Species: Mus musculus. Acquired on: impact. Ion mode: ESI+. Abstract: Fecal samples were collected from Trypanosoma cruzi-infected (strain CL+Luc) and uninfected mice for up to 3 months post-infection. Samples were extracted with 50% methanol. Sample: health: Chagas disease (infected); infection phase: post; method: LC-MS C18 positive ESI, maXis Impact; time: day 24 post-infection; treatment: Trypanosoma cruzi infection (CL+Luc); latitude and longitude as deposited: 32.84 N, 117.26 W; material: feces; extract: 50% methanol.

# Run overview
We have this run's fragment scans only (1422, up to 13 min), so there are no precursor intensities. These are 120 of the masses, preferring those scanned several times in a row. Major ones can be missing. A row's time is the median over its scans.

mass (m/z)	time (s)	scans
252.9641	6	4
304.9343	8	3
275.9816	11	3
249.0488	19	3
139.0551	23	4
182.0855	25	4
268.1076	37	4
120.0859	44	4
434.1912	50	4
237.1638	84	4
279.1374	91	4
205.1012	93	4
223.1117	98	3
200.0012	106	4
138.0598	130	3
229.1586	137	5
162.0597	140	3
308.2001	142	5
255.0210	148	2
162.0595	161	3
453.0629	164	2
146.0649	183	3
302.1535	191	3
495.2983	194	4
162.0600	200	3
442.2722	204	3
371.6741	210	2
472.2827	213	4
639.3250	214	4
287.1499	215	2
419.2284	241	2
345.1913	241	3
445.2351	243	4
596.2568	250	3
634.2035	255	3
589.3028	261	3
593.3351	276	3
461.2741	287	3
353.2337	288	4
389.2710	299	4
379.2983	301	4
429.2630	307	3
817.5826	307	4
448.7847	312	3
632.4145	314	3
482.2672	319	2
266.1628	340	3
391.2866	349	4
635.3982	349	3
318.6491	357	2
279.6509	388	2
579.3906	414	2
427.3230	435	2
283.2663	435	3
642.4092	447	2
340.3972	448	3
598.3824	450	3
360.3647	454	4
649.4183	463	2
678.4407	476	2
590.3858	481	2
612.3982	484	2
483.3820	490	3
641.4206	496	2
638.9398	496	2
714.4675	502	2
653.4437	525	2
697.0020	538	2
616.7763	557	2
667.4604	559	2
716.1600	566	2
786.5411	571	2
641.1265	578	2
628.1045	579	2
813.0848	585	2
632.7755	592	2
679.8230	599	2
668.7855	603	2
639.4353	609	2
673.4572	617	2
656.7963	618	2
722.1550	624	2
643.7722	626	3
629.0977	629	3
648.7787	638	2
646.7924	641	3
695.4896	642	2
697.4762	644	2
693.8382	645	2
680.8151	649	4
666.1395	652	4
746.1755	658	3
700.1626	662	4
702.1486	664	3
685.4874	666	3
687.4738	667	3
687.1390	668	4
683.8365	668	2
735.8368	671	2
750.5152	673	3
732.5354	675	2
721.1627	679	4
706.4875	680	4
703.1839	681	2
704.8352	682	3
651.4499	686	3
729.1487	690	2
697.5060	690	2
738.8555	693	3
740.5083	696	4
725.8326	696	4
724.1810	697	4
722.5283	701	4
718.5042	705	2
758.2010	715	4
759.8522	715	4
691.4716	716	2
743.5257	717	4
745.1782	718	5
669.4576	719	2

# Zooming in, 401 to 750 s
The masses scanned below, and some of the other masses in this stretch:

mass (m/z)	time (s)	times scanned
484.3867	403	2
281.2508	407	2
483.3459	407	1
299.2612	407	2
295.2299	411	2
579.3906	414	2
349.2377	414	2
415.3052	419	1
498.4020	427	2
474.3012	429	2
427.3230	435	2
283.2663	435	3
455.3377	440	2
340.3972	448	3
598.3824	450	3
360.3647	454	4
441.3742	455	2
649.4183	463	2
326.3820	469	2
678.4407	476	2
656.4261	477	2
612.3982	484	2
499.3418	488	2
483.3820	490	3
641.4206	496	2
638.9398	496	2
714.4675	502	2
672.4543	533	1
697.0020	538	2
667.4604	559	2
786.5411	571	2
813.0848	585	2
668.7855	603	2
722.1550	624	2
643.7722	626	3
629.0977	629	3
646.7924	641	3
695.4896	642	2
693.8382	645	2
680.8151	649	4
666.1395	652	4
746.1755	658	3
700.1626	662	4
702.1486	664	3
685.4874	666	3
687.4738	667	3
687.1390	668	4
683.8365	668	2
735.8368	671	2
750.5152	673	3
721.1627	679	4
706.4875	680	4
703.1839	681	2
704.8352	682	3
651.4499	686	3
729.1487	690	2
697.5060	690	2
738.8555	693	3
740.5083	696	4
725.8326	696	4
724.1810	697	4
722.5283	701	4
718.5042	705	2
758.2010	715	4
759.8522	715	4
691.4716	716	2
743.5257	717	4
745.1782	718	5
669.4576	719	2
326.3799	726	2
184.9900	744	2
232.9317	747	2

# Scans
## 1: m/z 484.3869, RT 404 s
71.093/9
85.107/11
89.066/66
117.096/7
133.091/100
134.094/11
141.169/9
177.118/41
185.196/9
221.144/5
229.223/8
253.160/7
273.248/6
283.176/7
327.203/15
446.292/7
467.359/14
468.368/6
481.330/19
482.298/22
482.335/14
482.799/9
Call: Best ion formula, uncertain: C24H54NO8+.

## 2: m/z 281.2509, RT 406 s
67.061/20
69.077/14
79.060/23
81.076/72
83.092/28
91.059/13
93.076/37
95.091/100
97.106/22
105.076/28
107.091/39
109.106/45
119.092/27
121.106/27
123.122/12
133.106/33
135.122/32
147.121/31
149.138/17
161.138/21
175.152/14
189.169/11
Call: Best ion formula, uncertain: C18H33O2+. A better scan would help confirm this. Some main peaks are unassigned, so the spectrum may be mixed.

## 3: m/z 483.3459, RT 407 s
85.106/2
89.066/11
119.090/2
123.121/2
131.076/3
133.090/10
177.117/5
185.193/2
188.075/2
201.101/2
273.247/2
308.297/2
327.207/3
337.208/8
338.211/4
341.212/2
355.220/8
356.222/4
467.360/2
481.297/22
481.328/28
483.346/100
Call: Best ion formula, uncertain: C29H48NaO4+. The call may need more than this one scan.

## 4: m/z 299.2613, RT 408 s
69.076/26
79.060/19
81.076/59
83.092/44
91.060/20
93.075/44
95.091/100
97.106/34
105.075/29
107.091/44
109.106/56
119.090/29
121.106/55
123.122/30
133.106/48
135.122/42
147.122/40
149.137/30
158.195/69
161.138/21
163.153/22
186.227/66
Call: Best ion formula, uncertain: C18H35O3+. A better scan would help confirm this.

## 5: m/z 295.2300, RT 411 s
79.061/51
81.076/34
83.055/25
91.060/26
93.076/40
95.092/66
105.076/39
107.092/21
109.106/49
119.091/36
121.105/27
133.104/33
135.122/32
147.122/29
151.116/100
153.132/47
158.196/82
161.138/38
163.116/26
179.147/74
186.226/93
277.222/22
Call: Best ion formula, uncertain: C18H31O3+. A better scan would help confirm this. Some main peaks are unassigned, so the spectrum may be mixed.

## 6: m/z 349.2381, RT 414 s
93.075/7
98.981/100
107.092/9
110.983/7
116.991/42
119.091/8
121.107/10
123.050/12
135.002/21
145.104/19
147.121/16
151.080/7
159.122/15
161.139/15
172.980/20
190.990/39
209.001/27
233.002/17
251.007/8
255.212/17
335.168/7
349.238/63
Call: Best ion formula, uncertain: C21H33O4+. A better scan would help confirm this. Some main peaks are unassigned, so the spectrum may be mixed.

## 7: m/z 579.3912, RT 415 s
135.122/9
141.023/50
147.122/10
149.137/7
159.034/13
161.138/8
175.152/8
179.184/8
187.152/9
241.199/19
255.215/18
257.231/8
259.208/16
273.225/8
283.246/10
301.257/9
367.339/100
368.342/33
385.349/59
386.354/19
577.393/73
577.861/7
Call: Composition C33H55O8+; not identified further.

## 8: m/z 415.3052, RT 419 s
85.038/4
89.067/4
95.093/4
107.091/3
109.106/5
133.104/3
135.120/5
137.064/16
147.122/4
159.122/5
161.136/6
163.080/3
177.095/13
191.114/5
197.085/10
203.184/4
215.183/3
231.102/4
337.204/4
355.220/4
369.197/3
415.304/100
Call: No formula scored well. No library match.

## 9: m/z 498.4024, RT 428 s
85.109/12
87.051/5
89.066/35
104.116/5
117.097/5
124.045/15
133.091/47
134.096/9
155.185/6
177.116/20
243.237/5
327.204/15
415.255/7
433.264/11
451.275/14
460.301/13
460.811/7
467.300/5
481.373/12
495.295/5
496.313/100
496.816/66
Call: Best ion formula, uncertain: C25H56NO8+. Some main peaks are unassigned, so the spectrum may be mixed.

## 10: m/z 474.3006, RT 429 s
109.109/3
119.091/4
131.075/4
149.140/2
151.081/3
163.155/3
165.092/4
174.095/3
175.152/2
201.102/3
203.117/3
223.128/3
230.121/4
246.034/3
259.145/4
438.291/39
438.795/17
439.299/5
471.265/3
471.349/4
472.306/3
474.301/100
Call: Small ions: 163.155 C6H19N4O+, 149.140 C5H17N4O+. No formula scored well. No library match.

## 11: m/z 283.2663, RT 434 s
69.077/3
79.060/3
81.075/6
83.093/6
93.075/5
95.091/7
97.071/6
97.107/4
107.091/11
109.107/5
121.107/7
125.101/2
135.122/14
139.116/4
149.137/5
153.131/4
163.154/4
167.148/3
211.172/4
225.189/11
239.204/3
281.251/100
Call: Best ion formula, uncertain: C18H35O2+. Some main peaks are unassigned, so the spectrum may be mixed.

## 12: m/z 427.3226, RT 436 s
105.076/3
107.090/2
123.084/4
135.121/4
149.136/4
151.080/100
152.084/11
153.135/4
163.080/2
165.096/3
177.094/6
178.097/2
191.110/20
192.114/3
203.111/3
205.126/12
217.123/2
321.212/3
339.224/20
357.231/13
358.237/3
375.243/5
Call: Best ion formula, uncertain: C28H43O3+. Some main peaks are unassigned, so the spectrum may be mixed.

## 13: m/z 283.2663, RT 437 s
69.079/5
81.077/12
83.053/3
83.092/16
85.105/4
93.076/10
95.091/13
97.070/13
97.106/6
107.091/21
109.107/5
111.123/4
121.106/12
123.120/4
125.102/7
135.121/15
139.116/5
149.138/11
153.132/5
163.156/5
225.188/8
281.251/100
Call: Best ion formula, uncertain: C18H35O2+. Some main peaks are unassigned, so the spectrum may be mixed.

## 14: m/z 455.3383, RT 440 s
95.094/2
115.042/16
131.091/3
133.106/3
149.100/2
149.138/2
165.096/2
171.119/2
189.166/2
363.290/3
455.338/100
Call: Best ion formula, uncertain: C24H48NaO6+. A better scan would help confirm this.

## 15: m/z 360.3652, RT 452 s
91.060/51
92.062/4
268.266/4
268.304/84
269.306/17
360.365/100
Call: [M]+ of C25H46N; a weak lead is Cetalkonium, CCCCCCCCCCCCCCCC[N+](C)(C)Cc1ccccc1 or something close to it. Confidence 0.62. Likely class: Benzene and substituted derivatives. A better scan would help confirm this.
Assigned peaks: 268.304 C18H38N+ (loss of C7H8) | 360.365 precursor

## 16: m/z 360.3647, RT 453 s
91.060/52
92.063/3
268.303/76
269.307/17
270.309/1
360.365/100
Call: [M]+ of C25H46N; a weak lead is Cetalkonium, CCCCCCCCCCCCCCCC[N+](C)(C)Cc1ccccc1 or something close to it. Confidence 0.59. Likely class: Benzene and substituted derivatives. A better scan would help confirm this.
Assigned peaks: 268.303 C18H38N+ (loss of C7H8) | 360.365 precursor

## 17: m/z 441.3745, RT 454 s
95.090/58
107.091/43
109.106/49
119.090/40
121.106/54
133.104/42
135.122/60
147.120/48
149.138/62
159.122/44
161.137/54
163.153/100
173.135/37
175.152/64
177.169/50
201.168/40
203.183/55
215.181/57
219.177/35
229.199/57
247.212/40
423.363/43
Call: Composition C30H49O2+; not identified further. A better scan would help confirm this. Some main peaks are unassigned, so the spectrum may be mixed.

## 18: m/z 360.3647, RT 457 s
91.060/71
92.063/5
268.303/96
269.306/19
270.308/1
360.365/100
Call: [M]+ of C25H46N; a weak lead is Cetalkonium, CCCCCCCCCCCCCCCC[N+](C)(C)Cc1ccccc1 or something close to it. Confidence 0.53. Likely class: Benzene and substituted derivatives. A better scan would help confirm this.
Assigned peaks: 268.303 C18H38N+ (loss of C7H8) | 360.365 precursor

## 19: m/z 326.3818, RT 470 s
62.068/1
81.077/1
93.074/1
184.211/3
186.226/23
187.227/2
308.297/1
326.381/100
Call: Best ion formula, uncertain: C22H48N+. A better scan would help confirm this.

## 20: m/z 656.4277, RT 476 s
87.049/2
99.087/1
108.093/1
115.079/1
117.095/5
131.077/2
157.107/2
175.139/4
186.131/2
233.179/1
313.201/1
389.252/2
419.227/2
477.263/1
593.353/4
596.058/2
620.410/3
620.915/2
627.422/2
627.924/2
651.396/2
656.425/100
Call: Neutral losses: 2 H2O to 620.410. No formula scored well. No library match.

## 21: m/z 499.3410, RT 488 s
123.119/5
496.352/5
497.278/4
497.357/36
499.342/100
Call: Best ion formula, uncertain: C29H48NaO5+. A better scan would help confirm this.

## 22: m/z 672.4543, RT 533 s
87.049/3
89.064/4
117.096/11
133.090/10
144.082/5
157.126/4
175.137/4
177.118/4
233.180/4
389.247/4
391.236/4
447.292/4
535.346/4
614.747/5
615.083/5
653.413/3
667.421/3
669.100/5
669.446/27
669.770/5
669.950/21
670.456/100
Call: Best ion formula, uncertain: C32H66NO13+. The call may need more than this one scan. Some main peaks are unassigned, so the spectrum may be mixed.

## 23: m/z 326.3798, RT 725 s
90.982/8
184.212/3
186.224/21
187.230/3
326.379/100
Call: [M]+ of C22H48N; a weak lead is Didecyl-dimethylammonium, CCCCCCCCCC[N+](C)(C)CCCCCCCCCC or something close to it. Confidence 0.58. Likely class: Organonitrogen compounds.
Assigned peaks: 186.224 C12H28N+ | 326.379 precursor

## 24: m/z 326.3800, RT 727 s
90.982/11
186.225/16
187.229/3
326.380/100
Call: Composition C22H48N+; not identified further. A better scan would help confirm this.

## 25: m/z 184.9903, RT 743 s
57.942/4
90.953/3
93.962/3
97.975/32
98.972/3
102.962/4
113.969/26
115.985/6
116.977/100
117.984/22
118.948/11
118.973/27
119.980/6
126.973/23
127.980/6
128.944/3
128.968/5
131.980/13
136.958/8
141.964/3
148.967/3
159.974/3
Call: Likely inorganic or metal-containing ion. Confidence 0.80.

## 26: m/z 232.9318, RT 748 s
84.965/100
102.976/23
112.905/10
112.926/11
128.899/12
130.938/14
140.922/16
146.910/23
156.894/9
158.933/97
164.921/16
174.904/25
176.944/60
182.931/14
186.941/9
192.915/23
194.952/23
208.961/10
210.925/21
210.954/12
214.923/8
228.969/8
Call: Likely inorganic or metal-containing ion. Confidence 0.80.

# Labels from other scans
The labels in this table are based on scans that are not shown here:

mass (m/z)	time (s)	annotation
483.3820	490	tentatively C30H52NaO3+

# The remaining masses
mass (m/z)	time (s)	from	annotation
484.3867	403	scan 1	tentatively C24H54NO8+
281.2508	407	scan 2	tentatively C18H33O2+ (the spectrum may be mixed)
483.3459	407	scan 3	tentatively C29H48NaO4+
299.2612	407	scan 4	tentatively C18H35O3+
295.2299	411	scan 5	tentatively C18H31O3+ (the spectrum may be mixed)
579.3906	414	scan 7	probably C33H55O8+
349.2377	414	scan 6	tentatively C21H33O4+ (the spectrum may be mixed)
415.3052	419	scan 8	unlabelled
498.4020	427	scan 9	tentatively C25H56NO8+ (the spectrum may be mixed)
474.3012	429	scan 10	unlabelled
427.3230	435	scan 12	tentatively C28H43O3+ (the spectrum may be mixed)
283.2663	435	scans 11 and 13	tentatively C18H35O2+ (the spectrum may be mixed)
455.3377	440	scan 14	tentatively C24H48NaO6+
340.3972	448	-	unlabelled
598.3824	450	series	likely a PEG-type polymer or detergent, in a series with steps of C2H4O
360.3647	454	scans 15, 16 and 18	tentatively Cetalkonium or an isomer, C25H46N [M]+, usually a lab contaminant
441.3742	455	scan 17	probably C30H49O2+ (the spectrum may be mixed)
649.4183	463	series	likely a PEG-type polymer or detergent, in a series with steps of C2H4O
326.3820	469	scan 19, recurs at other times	tentatively C22H48N+ (perhaps background, or a peak's tail)
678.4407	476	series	likely a PEG-type polymer or detergent, in a series with steps of C2H4O
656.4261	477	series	likely a PEG-type polymer or detergent, in a series with steps of C2H4O
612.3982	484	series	likely a PEG-type polymer or detergent, in a series with steps of C2H4O
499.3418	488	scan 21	tentatively C29H48NaO5+
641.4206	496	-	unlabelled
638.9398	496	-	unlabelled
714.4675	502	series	likely a PEG-type polymer or detergent, in a series with steps of C2H4O
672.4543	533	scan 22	tentatively C32H66NO13+ (the spectrum may be mixed)
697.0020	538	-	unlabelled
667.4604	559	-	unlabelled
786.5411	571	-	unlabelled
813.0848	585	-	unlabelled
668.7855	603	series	likely a PEG-type polymer or detergent, in a series with steps of C2H4O
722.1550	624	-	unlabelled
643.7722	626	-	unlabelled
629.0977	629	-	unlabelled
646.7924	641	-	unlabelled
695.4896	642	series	likely a PEG-type polymer or detergent, in a series with steps of C2H4O
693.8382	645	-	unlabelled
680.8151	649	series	likely a PEG-type polymer or detergent, in a series with steps of C2H4O
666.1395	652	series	likely a PEG-type polymer or detergent, in a series with steps of C2H4O
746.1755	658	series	likely a PEG-type polymer or detergent, in a series with steps of C2H4O
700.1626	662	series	likely a PEG-type polymer or detergent, in a series with steps of C2H4O
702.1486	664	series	likely a PEG-type polymer or detergent, in a series with steps of C2H4O
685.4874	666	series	likely a PEG-type polymer or detergent, in a series with steps of C2H4O
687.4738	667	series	likely a PEG-type polymer or detergent, in a series with steps of C2H4O
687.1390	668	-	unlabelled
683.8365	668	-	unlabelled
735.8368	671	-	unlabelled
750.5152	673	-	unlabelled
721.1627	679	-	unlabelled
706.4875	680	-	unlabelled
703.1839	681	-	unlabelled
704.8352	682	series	likely a PEG-type polymer or detergent, in a series with steps of C2H4O
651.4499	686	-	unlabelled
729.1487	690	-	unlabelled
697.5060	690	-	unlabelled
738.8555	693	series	likely a PEG-type polymer or detergent, in a series with steps of C2H4O
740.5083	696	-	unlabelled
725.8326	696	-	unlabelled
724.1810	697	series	likely a PEG-type polymer or detergent, in a series with steps of C2H4O
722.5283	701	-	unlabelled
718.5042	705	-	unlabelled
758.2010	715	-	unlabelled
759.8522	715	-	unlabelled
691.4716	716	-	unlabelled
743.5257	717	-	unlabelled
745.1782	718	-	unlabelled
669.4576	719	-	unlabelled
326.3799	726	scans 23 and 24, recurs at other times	tentatively Didecyl-dimethylammonium or an isomer, C22H48N [M]+, usually a lab contaminant (perhaps background, or a peak's tail)
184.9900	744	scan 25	probably an inorganic or metal-containing ion
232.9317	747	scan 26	probably an inorganic or metal-containing ion